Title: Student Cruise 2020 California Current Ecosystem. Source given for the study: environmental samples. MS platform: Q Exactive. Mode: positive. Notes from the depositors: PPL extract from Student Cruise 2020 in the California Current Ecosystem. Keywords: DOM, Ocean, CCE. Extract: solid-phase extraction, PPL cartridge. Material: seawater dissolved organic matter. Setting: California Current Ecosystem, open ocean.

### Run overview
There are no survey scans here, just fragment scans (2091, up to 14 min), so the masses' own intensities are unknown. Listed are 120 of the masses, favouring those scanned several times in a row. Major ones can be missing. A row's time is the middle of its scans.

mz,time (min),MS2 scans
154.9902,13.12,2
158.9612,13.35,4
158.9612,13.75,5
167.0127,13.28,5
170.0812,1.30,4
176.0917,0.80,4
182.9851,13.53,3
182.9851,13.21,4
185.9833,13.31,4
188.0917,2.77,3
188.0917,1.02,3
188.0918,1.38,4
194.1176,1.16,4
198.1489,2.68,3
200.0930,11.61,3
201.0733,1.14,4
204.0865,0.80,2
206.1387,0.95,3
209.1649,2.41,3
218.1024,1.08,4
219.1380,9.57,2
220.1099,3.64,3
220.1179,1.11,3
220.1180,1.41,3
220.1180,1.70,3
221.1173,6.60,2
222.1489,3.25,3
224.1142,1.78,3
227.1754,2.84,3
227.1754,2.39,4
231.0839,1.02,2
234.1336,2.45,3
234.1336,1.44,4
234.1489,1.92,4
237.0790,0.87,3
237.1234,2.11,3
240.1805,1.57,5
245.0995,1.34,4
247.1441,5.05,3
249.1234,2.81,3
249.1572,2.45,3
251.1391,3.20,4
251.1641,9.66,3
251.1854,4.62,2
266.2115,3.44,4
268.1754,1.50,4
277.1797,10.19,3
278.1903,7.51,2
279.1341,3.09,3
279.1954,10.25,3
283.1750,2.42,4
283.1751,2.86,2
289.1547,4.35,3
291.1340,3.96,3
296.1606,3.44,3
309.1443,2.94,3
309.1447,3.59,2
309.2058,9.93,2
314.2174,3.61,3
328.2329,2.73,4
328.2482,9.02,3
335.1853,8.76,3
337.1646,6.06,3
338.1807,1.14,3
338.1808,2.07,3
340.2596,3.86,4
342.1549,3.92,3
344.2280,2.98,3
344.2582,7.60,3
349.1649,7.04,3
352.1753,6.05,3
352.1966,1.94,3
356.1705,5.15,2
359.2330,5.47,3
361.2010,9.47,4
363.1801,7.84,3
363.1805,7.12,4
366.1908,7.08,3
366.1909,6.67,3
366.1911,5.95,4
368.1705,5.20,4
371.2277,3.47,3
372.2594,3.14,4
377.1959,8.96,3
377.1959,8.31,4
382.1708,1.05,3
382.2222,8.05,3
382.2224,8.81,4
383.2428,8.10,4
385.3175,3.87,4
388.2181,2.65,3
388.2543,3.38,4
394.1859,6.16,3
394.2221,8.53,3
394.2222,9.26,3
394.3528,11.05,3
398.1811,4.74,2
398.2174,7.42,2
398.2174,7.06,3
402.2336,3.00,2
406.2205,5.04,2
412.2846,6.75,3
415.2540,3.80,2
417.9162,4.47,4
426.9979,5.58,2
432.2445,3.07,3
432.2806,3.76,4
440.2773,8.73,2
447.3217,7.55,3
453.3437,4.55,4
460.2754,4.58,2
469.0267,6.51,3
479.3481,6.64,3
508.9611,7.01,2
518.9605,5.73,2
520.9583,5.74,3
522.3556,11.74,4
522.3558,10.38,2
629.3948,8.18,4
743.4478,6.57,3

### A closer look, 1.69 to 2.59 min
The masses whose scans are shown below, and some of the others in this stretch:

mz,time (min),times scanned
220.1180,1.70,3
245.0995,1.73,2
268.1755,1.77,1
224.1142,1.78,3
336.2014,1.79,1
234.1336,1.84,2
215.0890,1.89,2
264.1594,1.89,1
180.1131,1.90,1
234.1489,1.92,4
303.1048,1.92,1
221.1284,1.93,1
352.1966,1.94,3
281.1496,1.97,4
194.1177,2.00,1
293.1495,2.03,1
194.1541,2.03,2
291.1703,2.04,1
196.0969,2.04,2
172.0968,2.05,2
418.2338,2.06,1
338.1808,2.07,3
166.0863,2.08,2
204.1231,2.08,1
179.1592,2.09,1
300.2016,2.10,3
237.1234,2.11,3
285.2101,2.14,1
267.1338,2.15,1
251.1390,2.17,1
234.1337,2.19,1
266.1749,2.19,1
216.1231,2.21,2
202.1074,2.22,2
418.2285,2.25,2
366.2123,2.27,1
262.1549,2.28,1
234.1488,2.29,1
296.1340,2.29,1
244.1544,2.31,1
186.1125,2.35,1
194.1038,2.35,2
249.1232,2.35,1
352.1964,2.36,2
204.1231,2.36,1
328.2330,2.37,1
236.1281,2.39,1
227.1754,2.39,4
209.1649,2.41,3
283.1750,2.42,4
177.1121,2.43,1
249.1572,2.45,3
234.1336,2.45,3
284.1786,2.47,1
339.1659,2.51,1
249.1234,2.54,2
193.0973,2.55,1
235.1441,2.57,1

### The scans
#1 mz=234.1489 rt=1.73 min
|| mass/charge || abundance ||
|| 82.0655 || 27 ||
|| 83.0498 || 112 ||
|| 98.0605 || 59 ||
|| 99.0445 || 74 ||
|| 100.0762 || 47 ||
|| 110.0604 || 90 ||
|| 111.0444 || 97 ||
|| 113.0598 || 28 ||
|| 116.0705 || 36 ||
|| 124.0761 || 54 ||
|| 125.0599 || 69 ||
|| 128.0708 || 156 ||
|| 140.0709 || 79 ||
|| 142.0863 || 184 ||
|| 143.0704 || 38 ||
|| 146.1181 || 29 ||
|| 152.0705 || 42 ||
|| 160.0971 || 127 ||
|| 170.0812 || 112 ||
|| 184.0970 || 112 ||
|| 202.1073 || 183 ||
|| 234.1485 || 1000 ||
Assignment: Composition C14H20NO2+; not identified further. (p = 1.00).
Assigned peaks:
- 82.0655: C5H8N+
- 83.0498: C5H7O+
- 98.0605: C5H8NO+
- 99.0445: C5H7O2+
- 100.0762: C5H10NO+
- 110.0604: C6H8NO+
- 111.0444: C6H7O2+
- 113.0598: C6H9O2+
- 116.0705: C5H10NO2+
- 124.0761: C7H10NO+
- 125.0599: C7H9O2+
- 128.0708: C6H10NO2+
- 140.0709: C7H10NO2+ (C7H10 lost)
- 142.0863: C7H12NO2+ (C7H8 lost)
- 146.1181: C7H16NO2+ (C7H4 lost)
- 152.0705: C8H10NO2+ (C6H10 lost)
- 234.1485: C14H20NO2+ precursor

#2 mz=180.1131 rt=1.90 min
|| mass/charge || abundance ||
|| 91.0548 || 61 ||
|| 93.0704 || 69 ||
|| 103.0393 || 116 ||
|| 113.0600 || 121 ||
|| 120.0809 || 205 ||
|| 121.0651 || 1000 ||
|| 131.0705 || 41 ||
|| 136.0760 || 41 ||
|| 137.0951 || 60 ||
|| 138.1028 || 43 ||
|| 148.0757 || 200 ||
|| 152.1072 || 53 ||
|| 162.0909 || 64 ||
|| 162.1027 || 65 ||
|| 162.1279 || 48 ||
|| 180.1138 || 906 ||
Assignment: C9H14N3O+; most likely C9H13N3O as [M+H]+. No structure assigned. (p = 0.84).
Assigned peaks:
- 91.0548: C7H7+ (C2H7N3O lost)
- 93.0704: C7H9+ (C2H5N3O lost)
- 120.0809: C8H10N+ (CH4N2O lost)
- 121.0651: C8H9O+ (CH5N3 lost)
- 136.0760: C8H10NO+ (CH4N2 lost)
- 138.1028: C7H12N3+ (C2H2O lost)
- 162.1027: C9H12N3+ (H2O lost)
- 180.1138: C9H14N3O+ precursor

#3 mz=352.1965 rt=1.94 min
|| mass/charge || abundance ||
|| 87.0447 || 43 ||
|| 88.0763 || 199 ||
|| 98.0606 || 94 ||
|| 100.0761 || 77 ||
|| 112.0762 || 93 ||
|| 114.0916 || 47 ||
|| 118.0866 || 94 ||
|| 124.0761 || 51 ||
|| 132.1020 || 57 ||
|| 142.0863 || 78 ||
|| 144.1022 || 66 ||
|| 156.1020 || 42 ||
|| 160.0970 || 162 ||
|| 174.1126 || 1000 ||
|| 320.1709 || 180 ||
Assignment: C15H30NO8+; most likely C15H29NO8 as [M+H]+. No structure assigned. (p = 0.97).
Assigned peaks:
- 87.0447: C4H7O2+
- 88.0763: C4H10NO+
- 98.0606: C5H8NO+
- 100.0761: C5H10NO+
- 112.0762: C6H10NO+
- 114.0916: C6H12NO+
- 118.0866: C5H12NO2+
- 124.0761: C7H10NO+
- 132.1020: C6H14NO2+
- 142.0863: C7H12NO2+
- 144.1022: C7H14NO2+
- 156.1020: C8H14NO2+
- 160.0970: C7H14NO3+
- 174.1126: C8H16NO3+
- 320.1709: C14H26NO7+ (CH4O lost)

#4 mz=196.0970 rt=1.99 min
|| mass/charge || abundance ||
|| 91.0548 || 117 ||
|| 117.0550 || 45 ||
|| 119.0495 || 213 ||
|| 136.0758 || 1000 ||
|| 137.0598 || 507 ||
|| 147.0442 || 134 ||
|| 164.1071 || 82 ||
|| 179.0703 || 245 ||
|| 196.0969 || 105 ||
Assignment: Putatively Tyrosine methyl ester (C10H13NO3, [M+H]+): COC(=O)C(N)Cc1ccc(O)cc1.
Assigned peaks:
- 91.0548: C7H7+ benzyl/tropylium
- 119.0495: C8H7O+ (C2H7NO2 lost)
- 136.0758: C8H10NO+ tyrosine immonium
- 137.0598: C8H9O2+ (C2H5NO lost)
- 147.0442: C9H7O2+
- 179.0703: C10H11O3+ (NH3 lost)
- 196.0969: C10H14NO3+ precursor

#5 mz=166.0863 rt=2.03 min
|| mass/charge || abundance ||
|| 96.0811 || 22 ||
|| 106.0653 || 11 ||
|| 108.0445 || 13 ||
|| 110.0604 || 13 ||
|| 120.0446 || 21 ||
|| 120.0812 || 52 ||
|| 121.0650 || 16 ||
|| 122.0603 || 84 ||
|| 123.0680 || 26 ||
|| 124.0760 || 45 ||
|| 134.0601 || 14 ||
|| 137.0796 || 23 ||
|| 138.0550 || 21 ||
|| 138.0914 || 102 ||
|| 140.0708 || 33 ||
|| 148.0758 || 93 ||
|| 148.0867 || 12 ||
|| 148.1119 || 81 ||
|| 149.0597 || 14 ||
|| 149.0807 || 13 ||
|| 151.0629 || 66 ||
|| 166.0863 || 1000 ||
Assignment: Composition C9H12NO2+; not identified further. (p = 1.00).
Assigned peaks:
- 96.0811: C6H10N+ (C3H2O2 lost)
- 106.0653: C7H8N+ (C2H4O2 lost)
- 108.0445: C6H6NO+ (C3H6O lost)
- 110.0604: C6H8NO+ (C3H4O lost)
- 120.0446: C7H6NO+ (C2H6O lost)
- 120.0812: C8H10N+ (CH2O2 lost)
- 121.0650: C8H9O+ (CH3NO lost)
- 122.0603: C7H8NO+ (C2H4O lost)
- 123.0680: C7H9NO+•
- 124.0760: C7H10NO+ (C2H2O lost)
- 134.0601: C8H8NO+ (CH4O lost)
- 138.0550: C7H8NO2+ (C2H4 lost)
- 138.0914: C8H12NO+ (CO lost)
- 140.0708: C7H10NO2+ (C2H2 lost)
- 148.0758: C9H10NO+ (H2O lost)
- 149.0597: C9H9O2+ (NH3 lost)
- 151.0629: C8H9NO2+•
- 166.0863: C9H12NO2+ precursor

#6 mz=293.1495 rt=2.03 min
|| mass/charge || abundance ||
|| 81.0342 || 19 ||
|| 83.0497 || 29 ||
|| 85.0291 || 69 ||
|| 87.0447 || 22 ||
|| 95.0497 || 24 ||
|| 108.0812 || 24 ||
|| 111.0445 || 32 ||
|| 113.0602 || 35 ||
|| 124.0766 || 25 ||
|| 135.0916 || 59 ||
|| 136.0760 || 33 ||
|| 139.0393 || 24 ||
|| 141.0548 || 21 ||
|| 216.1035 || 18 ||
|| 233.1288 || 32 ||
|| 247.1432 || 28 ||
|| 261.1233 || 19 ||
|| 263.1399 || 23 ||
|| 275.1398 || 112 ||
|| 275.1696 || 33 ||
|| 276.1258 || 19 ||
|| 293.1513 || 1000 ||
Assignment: C15H21N2O4+; most likely C15H20N2O4 as [M+H]+. No structure assigned. (p = 0.83).
Chance of each structure for C15H20N2O4 [M+H]+:
- 42% Epiderstatin, CC1CC(C)C(O)=NC1=CC(=O)CC1CC(=O)N=C(O)C1
- 5% CC1(C)CC(=O)C(C(=N)CC2CC(=O)NC(=O)C2)=C(O)C1
- 53% not listed
Assigned peaks:
- 81.0342: C5H5O+
- 83.0497: C5H7O+
- 85.0291: C4H5O2+
- 87.0447: C4H7O2+
- 95.0497: C6H7O+
- 108.0812: C7H10N+
- 111.0445: C6H7O2+
- 113.0602: C6H9O2+
- 124.0766: C7H10NO+
- 135.0916: C8H11N2+
- 136.0760: C8H10NO+
- 139.0393: C7H7O3+
- 141.0548: C7H9O3+
- 216.1035: C13H14NO2+ (C2H7NO2 lost)
- 233.1288: C13H17N2O2+ (C2H4O2 lost)
- 261.1233: C14H17N2O3+ (CH4O lost)
- 263.1399: C14H19N2O3+ (CH2O lost)
- 275.1398: C15H19N2O3+ (H2O lost)
- 293.1513: C15H21N2O4+ precursor

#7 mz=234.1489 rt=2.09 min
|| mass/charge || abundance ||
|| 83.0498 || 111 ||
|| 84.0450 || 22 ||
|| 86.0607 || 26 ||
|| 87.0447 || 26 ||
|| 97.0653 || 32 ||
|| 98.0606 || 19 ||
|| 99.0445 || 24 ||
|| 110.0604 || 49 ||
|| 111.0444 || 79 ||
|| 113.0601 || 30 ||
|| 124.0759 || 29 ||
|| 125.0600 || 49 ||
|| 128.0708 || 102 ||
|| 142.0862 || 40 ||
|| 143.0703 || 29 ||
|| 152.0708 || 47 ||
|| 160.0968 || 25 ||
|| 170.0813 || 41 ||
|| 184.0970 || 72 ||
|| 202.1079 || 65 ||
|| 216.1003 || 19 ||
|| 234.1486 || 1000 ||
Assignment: Composition C14H20NO2+; not identified further. (p = 0.97).
Assigned peaks:
- 83.0498: C5H7O+
- 84.0450: C4H6NO+
- 86.0607: C4H8NO+
- 87.0447: C4H7O2+
- 97.0653: C6H9O+
- 98.0606: C5H8NO+
- 99.0445: C5H7O2+
- 110.0604: C6H8NO+
- 111.0444: C6H7O2+
- 113.0601: C6H9O2+
- 124.0759: C7H10NO+
- 125.0600: C7H9O2+
- 128.0708: C6H10NO2+
- 142.0862: C7H12NO2+ (C7H8 lost)
- 152.0708: C8H10NO2+ (C6H10 lost)
- 234.1486: C14H20NO2+ precursor

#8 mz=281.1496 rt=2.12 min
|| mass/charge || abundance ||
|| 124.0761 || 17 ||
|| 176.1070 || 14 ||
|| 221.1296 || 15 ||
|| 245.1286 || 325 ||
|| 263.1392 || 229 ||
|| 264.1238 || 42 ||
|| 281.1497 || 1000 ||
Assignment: Composition C14H21N2O4+; not identified further. (p = 0.99).
Chance of each structure for C14H20N2O4 [M+H]+:
- 16% NCCCC(NC(Cc1ccccc1)C(=O)O)C(=O)O
- 9% 2,5-bis(propylamino)terephthalic acid, CCCNc1cc(C(=O)O)c(NCCC)cc1C(=O)O
- 75% not listed
Assigned peaks:
- 124.0761: C7H10NO+
- 176.1070: C11H14NO+
- 221.1296: C12H17N2O2+ (C2H4O2 lost)
- 245.1286: C14H17N2O2+ (2 H2O lost)
- 263.1392: C14H19N2O3+ (H2O lost)
- 264.1238: C14H18NO4+ (NH3 lost)
- 281.1497: C14H21N2O4+ precursor

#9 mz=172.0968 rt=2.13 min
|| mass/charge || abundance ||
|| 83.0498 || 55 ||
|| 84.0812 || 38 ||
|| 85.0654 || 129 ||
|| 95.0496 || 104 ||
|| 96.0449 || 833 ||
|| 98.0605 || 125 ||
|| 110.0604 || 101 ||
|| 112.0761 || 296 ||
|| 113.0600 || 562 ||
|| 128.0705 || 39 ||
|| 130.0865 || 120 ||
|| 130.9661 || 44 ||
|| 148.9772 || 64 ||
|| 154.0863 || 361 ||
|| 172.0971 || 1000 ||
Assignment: Composition C8H14NO3+; not identified further. (p = 0.99).
Assigned peaks:
- 83.0498: C5H7O+ (C3H7NO2 lost)
- 84.0812: C5H10N+ (C3H4O3 lost)
- 85.0654: C5H9O+ (C3H5NO2 lost)
- 95.0496: C6H7O+ (C2H7NO2 lost)
- 96.0449: C5H6NO+ (C3H8O2 lost)
- 98.0605: C5H8NO+ (C3H6O2 lost)
- 110.0604: C6H8NO+ (C2H6O2 lost)
- 112.0761: C6H10NO+ (C2H4O2 lost)
- 113.0600: C6H9O2+ (C2H5NO lost)
- 128.0705: C6H10NO2+ (C2H4O lost)
- 130.0865: C6H12NO2+ (C2H2O lost)
- 154.0863: C8H12NO2+ (H2O lost)
- 172.0971: C8H14NO3+ precursor

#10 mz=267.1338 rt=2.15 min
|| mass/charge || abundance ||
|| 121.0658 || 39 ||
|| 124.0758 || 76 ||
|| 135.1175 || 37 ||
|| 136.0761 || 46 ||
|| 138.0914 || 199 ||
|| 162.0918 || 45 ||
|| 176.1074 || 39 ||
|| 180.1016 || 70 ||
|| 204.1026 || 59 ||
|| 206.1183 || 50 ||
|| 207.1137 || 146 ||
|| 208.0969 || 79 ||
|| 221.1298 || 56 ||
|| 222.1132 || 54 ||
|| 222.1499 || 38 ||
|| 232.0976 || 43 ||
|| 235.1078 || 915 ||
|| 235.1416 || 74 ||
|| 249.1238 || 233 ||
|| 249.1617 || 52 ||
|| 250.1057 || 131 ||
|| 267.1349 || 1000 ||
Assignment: Composition C13H19N2O4+; not identified further. (p = 0.93).
Assigned peaks:
- 121.0658: C8H9O+
- 124.0758: C7H10NO+
- 135.1175: C10H15+
- 136.0761: C8H10NO+
- 138.0914: C8H12NO+
- 162.0918: C10H12NO+
- 176.1074: C11H14NO+ (C2H5NO3 lost)
- 180.1016: C10H14NO2+ (C3H5NO2 lost)
- 204.1026: C12H14NO2+ (CH5NO2 lost)
- 206.1183: C12H16NO2+ (CH3NO2 lost)
- 207.1137: C11H15N2O2+ (C2H4O2 lost)
- 208.0969: C11H14NO3+ (C2H5NO lost)
- 221.1298: C12H17N2O2+ (CH2O2 lost)
- 222.1132: C12H16NO3+ (CH3NO lost)
- 232.0976: C13H14NO3+ (H2O + NH3 lost)
- 235.1078: C12H15N2O3+ (CH4O lost)
- 249.1238: C13H17N2O3+ (H2O lost)
- 267.1349: C13H19N2O4+ precursor

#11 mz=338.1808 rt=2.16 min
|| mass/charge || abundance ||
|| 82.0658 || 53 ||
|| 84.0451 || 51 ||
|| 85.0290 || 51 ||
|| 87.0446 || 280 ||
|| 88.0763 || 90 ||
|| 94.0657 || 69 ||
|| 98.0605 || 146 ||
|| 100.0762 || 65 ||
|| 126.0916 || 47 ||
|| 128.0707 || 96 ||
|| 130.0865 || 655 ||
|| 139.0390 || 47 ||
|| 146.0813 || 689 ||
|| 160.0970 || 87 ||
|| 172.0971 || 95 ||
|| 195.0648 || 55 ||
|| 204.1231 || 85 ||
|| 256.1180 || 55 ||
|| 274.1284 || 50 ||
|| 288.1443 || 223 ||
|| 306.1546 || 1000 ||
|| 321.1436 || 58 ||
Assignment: C14H28NO8+; most likely C14H27NO8 as [M+H]+. No structure assigned. (p = 1.00).
Assigned peaks:
- 82.0658: C5H8N+
- 84.0451: C4H6NO+
- 85.0290: C4H5O2+
- 87.0446: C4H7O2+
- 88.0763: C4H10NO+
- 94.0657: C6H8N+
- 98.0605: C5H8NO+
- 100.0762: C5H10NO+
- 126.0916: C7H12NO+
- 128.0707: C6H10NO2+
- 130.0865: C6H12NO2+
- 139.0390: C7H7O3+
- 146.0813: C6H12NO3+
- 160.0970: C7H14NO3+
- 172.0971: C8H14NO3+
- 204.1231: C9H18NO4+
- 256.1180: C12H18NO5+
- 274.1284: C12H20NO6+
- 288.1443: C13H22NO6+
- 306.1546: C13H24NO7+ (CH4O lost)

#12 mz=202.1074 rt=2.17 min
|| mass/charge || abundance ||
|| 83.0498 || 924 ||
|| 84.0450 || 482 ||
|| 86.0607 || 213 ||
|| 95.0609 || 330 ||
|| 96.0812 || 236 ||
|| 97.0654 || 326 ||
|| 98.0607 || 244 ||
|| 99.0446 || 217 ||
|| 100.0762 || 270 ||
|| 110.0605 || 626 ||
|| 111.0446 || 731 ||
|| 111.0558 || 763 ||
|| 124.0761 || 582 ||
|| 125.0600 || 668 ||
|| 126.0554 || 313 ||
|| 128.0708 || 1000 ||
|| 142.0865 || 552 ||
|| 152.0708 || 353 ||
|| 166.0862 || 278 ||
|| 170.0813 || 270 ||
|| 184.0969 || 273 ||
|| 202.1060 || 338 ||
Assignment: Composition C9H16NO4+; not identified further. May be an in-source fragment. (p = 1.00).
Assigned peaks:
- 83.0498: C5H7O+
- 84.0450: C4H6NO+
- 86.0607: C4H8NO+
- 96.0812: C6H10N+
- 97.0654: C6H9O+
- 98.0607: C5H8NO+
- 99.0446: C5H7O2+
- 100.0762: C5H10NO+
- 110.0605: C6H8NO+ (C3H8O3 lost)
- 111.0446: C6H7O2+ (C3H9NO2 lost)
- 124.0761: C7H10NO+ (C2H6O3 lost)
- 125.0600: C7H9O2+ (C2H7NO2 lost)
- 126.0554: C6H8NO2+ (C3H8O2 lost)
- 128.0708: C6H10NO2+ (C3H6O2 lost)
- 142.0865: C7H12NO2+ (C2H4O2 lost)
- 152.0708: C8H10NO2+
- 166.0862: C9H12NO2+ (2 H2O lost)
- 170.0813: C8H12NO3+ (CH4O lost)
- 184.0969: C9H14NO3+ (H2O lost)
- 202.1060: C9H16NO4+ precursor

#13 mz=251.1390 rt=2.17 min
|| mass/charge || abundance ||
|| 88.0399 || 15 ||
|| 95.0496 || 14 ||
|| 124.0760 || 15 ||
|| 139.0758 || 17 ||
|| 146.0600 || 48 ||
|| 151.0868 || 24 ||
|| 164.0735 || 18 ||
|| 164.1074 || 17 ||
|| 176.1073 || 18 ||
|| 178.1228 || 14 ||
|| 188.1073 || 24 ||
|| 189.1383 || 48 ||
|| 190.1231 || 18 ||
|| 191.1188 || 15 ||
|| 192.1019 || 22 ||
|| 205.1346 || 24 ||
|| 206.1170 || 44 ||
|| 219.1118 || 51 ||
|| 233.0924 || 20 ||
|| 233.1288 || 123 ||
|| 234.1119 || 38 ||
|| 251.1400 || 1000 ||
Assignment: Composition C13H19N2O3+; not identified further. (p = 0.99).
Assigned peaks:
- 88.0399: C3H6NO2+
- 95.0496: C6H7O+
- 124.0760: C7H10NO+
- 139.0758: C8H11O2+
- 146.0600: C9H8NO+
- 151.0868: C8H11N2O+
- 164.1074: C10H14NO+ (C3H5NO2 lost)
- 176.1073: C11H14NO+ (C2H5NO2 lost)
- 178.1228: C11H16NO+ (C2H3NO2 lost)
- 188.1073: C12H14NO+ (CH5NO2 lost)
- 189.1383: C12H17N2+ (CH2O3 lost)
- 190.1231: C12H16NO+ (CH3NO2 lost)
- 191.1188: C11H15N2O+ (C2H4O2 lost)
- 192.1019: C11H14NO2+ (C2H5NO lost)
- 205.1346: C12H17N2O+ (CH2O2 lost)
- 233.1288: C13H17N2O2+ (H2O lost)
- 251.1400: C13H19N2O3+ precursor

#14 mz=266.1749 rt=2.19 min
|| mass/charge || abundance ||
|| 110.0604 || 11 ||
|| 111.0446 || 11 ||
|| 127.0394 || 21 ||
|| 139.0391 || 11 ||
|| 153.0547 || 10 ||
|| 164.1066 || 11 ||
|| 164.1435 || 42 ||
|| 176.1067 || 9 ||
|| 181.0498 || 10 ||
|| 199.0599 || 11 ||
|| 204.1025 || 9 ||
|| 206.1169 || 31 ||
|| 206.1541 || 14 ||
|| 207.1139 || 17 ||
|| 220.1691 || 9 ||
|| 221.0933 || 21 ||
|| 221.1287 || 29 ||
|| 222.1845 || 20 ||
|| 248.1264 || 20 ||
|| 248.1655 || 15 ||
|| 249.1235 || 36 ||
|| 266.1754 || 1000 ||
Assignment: Composition C15H24NO3+; not identified further. (p = 0.96).
Assigned peaks:
- 110.0604: C6H8NO+
- 111.0446: C6H7O2+
- 127.0394: C6H7O3+
- 139.0391: C7H7O3+
- 153.0547: C8H9O3+
- 164.1066: C10H14NO+
- 164.1435: C11H18N+
- 176.1067: C11H14NO+ (C4H10O2 lost)
- 204.1025: C12H14NO2+
- 206.1541: C13H20NO+ (C2H4O2 lost)
- 248.1655: C15H22NO2+ (H2O lost)
- 266.1754: C15H24NO3+ precursor

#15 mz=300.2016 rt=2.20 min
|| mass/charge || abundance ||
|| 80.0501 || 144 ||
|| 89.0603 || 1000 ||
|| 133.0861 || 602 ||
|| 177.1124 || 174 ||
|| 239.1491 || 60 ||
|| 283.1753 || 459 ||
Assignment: [M+NH4]+ of C12H26O7: Hexaethylene glycol, OCCOCCOCCOCCOCCOCCO. (p = 0.94). Class: Organooxygen compounds.
Chance of each structure for C12H26O7 [M+NH4]+:
- 94% Hexaethylene glycol, OCCOCCOCCOCCOCCOCCO
- 6% not listed
Assigned peaks:
- 89.0603: C4H9O2+
- 239.1491: C10H23O6+ (C2H7NO lost)
- 283.1753: C12H27O7+ (NH3 lost)

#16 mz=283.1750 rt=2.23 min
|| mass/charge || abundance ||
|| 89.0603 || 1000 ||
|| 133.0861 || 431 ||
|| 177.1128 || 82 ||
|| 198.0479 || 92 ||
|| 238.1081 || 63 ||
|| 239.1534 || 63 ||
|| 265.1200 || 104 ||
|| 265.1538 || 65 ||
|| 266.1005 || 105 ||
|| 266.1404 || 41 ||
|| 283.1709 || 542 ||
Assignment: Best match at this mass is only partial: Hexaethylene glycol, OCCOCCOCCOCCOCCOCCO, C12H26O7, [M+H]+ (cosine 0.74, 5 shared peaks). Ranked ion formulas (unconfirmed): C12H27O7+, score 0.47. Fragments with one fitting formula: 89.0603 C4H9O2+. Commonly read as 89.0603 (polyethylene glycol unit), though other structures fit.

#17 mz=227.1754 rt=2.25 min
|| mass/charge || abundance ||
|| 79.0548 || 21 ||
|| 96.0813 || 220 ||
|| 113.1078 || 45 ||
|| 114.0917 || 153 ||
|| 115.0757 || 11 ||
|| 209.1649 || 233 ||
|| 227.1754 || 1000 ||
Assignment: Composition C12H23N2O2+; not identified further. (p = 0.99).
Assigned peaks:
- 79.0548: C6H7+
- 96.0813: C6H10N+
- 113.1078: C6H13N2+
- 114.0917: C6H12NO+
- 115.0757: C6H11O2+
- 209.1649: C12H21N2O+ (H2O lost)
- 227.1754: C12H23N2O2+ precursor

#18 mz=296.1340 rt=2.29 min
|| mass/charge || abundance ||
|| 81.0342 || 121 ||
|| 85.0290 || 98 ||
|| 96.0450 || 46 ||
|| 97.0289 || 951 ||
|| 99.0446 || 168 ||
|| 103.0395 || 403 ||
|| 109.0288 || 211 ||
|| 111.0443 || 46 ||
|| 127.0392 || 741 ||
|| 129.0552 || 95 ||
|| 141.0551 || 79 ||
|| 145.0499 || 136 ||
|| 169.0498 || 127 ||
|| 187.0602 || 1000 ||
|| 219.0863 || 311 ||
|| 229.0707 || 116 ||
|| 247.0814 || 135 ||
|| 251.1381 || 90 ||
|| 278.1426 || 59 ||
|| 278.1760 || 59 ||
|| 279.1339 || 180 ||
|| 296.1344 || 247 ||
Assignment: C11H22NO8+; most likely C11H18O8 as [M+NH4]+. No structure assigned. (p = 0.98).
Assigned peaks:
- 81.0342: C5H5O+
- 85.0290: C4H5O2+
- 97.0289: C5H5O2+
- 99.0446: C5H7O2+
- 103.0395: C4H7O3+
- 109.0288: C6H5O2+
- 111.0443: C6H7O2+
- 127.0392: C6H7O3+
- 129.0552: C6H9O3+
- 141.0551: C7H9O3+
- 145.0499: C6H9O4+
- 169.0498: C8H9O4+
- 187.0602: C8H11O5+
- 219.0863: C9H15O6+ (C2H7NO2 lost)
- 229.0707: C10H13O6+
- 247.0814: C10H15O7+
- 296.1344: C11H22NO8+ precursor

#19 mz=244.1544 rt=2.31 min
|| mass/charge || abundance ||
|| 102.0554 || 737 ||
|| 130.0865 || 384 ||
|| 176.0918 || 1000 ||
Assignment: Composition C12H22NO4+; not identified further. (p = 1.00).
Assigned peaks:
- 102.0554: C4H8NO2+
- 130.0865: C6H12NO2+
- 176.0918: C7H14NO4+ (C5H8 lost)

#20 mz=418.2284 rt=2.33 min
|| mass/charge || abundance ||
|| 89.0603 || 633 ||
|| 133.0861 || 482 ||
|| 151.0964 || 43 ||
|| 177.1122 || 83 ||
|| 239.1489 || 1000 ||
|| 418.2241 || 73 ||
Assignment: C16H36NO11+; most likely C16H32O11 as [M+NH4]+. No structure assigned. (p = 1.00).
Chance of each structure for C16H32O11 [M+NH4]+:
- 20% OCCOCCOCCOCCOCCOC1OC(CO)C(O)C(O)C1O (in silico)
- 80% not listed
Assigned peaks:
- 89.0603: C4H9O2+
- 151.0964: C6H15O4+
- 177.1122: C8H17O4+
- 239.1489: C10H23O6+

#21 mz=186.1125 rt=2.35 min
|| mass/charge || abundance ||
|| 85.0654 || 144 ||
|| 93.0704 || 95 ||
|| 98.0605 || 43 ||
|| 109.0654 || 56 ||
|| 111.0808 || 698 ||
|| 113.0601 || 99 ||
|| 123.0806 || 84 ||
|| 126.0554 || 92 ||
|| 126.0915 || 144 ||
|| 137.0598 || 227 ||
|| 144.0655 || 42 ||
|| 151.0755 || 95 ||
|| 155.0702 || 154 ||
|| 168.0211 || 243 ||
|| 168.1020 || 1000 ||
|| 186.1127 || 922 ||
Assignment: Composition C9H16NO3+; not identified further. (p = 1.00).
Assigned peaks:
- 85.0654: C5H9O+
- 93.0704: C7H9+ (C2H7NO3 lost)
- 98.0605: C5H8NO+ (C4H8O2 lost)
- 109.0654: C7H9O+ (C2H7NO2 lost)
- 111.0808: C7H11O+ (C2H5NO2 lost)
- 113.0601: C6H9O2+ (C3H7NO lost)
- 123.0806: C8H11O+ (CH5NO2 lost)
- 126.0554: C6H8NO2+ (C3H8O lost)
- 126.0915: C7H12NO+ (C2H4O2 lost)
- 137.0598: C8H9O2+
- 144.0655: C6H10NO3+ (C3H6 lost)
- 151.0755: C9H11O2+ (H2O + NH3 lost)
- 155.0702: C8H11O3+ (CH5N lost)
- 168.1020: C9H14NO2+ (H2O lost)
- 186.1127: C9H16NO3+ precursor

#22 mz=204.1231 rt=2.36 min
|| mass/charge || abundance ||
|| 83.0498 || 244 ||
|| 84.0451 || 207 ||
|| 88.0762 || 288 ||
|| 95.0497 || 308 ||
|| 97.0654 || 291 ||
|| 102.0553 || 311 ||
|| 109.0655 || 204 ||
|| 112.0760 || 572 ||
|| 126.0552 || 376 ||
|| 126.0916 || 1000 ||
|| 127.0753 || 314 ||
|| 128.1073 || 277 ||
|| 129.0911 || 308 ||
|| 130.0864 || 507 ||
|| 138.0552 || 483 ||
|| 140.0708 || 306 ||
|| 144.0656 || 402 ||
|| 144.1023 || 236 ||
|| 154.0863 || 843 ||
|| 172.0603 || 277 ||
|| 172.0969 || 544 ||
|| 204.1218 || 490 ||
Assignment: Composition C9H18NO4+; not identified further. (p = 1.00).
Assigned peaks:
- 83.0498: C5H7O+
- 84.0451: C4H6NO+
- 88.0762: C4H10NO+
- 95.0497: C6H7O+
- 97.0654: C6H9O+
- 102.0553: C4H8NO2+
- 109.0655: C7H9O+
- 112.0760: C6H10NO+ (C3H8O3 lost)
- 126.0552: C6H8NO2+
- 126.0916: C7H12NO+ (C2H6O3 lost)
- 127.0753: C7H11O2+ (C2H7NO2 lost)
- 128.1073: C7H14NO+ (C2H4O3 lost)
- 129.0911: C7H13O2+ (C2H5NO2 lost)
- 130.0864: C6H12NO2+ (C3H6O2 lost)
- 138.0552: C7H8NO2+
- 140.0708: C7H10NO2+
- 144.0656: C6H10NO3+ (C3H8O lost)
- 144.1023: C7H14NO2+ (C2H4O2 lost)
- 154.0863: C8H12NO2+
- 172.0969: C8H14NO3+ (CH4O lost)
- 204.1218: C9H18NO4+ precursor

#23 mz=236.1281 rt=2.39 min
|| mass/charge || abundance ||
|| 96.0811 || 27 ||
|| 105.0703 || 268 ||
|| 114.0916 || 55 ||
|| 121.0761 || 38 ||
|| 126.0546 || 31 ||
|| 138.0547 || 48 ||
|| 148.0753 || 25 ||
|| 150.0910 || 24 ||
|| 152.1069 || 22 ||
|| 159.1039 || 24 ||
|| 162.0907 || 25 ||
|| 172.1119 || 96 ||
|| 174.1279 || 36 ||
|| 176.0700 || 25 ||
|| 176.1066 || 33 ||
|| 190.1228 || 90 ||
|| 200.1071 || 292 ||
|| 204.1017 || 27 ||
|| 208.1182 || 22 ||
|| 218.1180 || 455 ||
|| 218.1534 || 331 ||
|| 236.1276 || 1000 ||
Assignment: Composition C13H18NO3+; not identified further. (p = 0.98).
Assigned peaks:
- 96.0811: C6H10N+
- 105.0703: C8H9+
- 114.0916: C6H12NO+
- 126.0546: C6H8NO2+
- 138.0547: C7H8NO2+ (C6H10O lost)
- 148.0753: C9H10NO+ (C4H8O2 lost)
- 150.0910: C9H12NO+ (C4H6O2 lost)
- 152.1069: C9H14NO+ (C4H4O2 lost)
- 172.1119: C12H14N+ (CH2O2 + H2O lost)
- 174.1279: C12H16N+ (CH2O3 lost)
- 176.1066: C11H14NO+ (C2H4O2 lost)
- 190.1228: C12H16NO+ (CH2O2 lost)
- 200.1071: C13H14NO+ (2 H2O lost)
- 204.1017: C12H14NO2+ (CH4O lost)
- 218.1180: C13H16NO2+ (H2O lost)
- 236.1276: C13H18NO3+ precursor

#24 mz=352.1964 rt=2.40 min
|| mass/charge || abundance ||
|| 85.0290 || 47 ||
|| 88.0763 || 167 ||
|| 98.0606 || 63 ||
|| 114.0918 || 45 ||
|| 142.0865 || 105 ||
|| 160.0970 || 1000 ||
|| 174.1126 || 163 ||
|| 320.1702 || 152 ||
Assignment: C15H30NO8+; most likely C15H29NO8 as [M+H]+. No structure assigned. (p = 0.96).
Assigned peaks:
- 85.0290: C4H5O2+
- 88.0763: C4H10NO+
- 98.0606: C5H8NO+
- 114.0918: C6H12NO+
- 142.0865: C7H12NO2+
- 160.0970: C7H14NO3+
- 174.1126: C8H16NO3+
- 320.1702: C14H26NO7+ (CH4O lost)

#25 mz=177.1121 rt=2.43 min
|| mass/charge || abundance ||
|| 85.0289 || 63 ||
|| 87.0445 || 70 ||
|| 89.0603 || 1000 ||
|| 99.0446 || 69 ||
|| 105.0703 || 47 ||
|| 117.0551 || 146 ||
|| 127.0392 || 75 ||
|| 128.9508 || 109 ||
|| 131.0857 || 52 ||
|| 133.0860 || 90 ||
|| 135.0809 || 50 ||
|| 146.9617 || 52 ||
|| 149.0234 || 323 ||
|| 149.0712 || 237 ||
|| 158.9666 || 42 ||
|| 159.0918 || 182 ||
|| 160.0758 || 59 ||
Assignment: Composition C8H17O4+; not identified further. (p = 1.00).
Assigned peaks:
- 85.0289: C4H5O2+
- 87.0445: C4H7O2+ (C4H10O2 lost)
- 89.0603: C4H9O2+ (C4H8O2 lost)
- 99.0446: C5H7O2+
- 105.0703: C8H9+
- 117.0551: C5H9O3+ (C3H8O lost)

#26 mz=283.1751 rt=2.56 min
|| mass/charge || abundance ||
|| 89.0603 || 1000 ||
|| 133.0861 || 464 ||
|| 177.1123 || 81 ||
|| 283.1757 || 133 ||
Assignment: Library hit: Hexaethylene glycol; C12H26O7; [M+H]+; OCCOCCOCCOCCOCCOCCO.
Assigned peaks:
- 89.0603: C4H9O2+
- 177.1123: C8H17O4+
- 283.1757: C12H27O7+ precursor

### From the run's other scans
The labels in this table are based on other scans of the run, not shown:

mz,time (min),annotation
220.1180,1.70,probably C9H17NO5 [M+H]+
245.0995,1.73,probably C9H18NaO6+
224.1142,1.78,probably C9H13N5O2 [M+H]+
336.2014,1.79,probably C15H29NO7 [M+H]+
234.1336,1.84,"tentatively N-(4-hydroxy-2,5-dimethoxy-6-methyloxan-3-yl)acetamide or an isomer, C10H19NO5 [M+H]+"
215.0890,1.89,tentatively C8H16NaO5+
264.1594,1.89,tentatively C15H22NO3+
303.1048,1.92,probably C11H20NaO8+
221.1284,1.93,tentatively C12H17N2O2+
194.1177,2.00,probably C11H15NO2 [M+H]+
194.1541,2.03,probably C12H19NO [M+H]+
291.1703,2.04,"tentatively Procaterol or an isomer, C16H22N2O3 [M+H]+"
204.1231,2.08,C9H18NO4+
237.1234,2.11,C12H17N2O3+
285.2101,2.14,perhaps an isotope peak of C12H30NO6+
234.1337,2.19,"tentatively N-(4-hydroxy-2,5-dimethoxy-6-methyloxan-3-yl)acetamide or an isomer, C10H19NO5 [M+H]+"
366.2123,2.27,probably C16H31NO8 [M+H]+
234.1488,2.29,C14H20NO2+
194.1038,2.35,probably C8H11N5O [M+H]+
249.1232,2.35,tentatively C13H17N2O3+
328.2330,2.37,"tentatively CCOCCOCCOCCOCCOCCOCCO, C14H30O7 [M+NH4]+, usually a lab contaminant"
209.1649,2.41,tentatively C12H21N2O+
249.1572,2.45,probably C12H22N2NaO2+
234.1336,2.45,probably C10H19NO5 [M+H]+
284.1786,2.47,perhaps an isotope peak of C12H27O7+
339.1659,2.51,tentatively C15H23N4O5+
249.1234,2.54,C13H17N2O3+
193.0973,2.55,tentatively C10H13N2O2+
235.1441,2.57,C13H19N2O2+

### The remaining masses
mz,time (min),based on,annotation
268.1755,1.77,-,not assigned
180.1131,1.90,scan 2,probably C9H13N3O [M+H]+
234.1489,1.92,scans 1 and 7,C14H20NO2+
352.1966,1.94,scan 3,probably C15H29NO8 [M+H]+
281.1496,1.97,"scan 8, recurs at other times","C14H21N2O4+ (perhaps background, or a peak's tail)"
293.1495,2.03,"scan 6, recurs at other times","probably C15H20N2O4 [M+H]+ (perhaps background, or a peak's tail)"
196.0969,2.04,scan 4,"putatively Tyrosine methyl ester, C10H13NO3 [M+H]+"
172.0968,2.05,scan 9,C8H14NO3+
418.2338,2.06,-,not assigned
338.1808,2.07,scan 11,probably C14H27NO8 [M+H]+
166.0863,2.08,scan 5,C9H12NO2+
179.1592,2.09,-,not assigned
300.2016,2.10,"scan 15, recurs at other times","Hexaethylene glycol, C12H26O7 [M+NH4]+, usually a lab contaminant (perhaps background, or a peak's tail)"
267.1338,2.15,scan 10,C13H19N2O4+
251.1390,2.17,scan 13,C13H19N2O3+
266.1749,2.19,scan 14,C15H24NO3+
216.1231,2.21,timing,probably [M+H-H2O]+ of the molecule that gives 234.1337 (C10H19NO5)
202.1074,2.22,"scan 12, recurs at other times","C9H16NO4+ (perhaps background, or a peak's tail)"
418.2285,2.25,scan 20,probably C16H32O11 [M+NH4]+
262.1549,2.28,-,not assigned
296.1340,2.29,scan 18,probably C11H18O8 [M+NH4]+
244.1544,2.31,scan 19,C12H22NO4+
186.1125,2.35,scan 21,C9H16NO3+
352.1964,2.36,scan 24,probably C15H29NO8 [M+H]+
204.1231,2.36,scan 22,C9H18NO4+
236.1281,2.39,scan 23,C13H18NO3+
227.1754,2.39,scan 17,C12H23N2O2+
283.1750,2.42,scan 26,"putatively Hexaethylene glycol, C12H26O7 [M+H]+, usually a lab contaminant"
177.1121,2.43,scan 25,C8H17O4+

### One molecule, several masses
- At 2.19 min, 2 masses probably come from one molecule, tentatively N-(4-hydroxy-2,5-dimethoxy-6-methyloxan-3-yl)acetamide or an isomer (C10H19NO5): 234.1337 [M+H]+ and 216.1231 [M+H-H2O]+.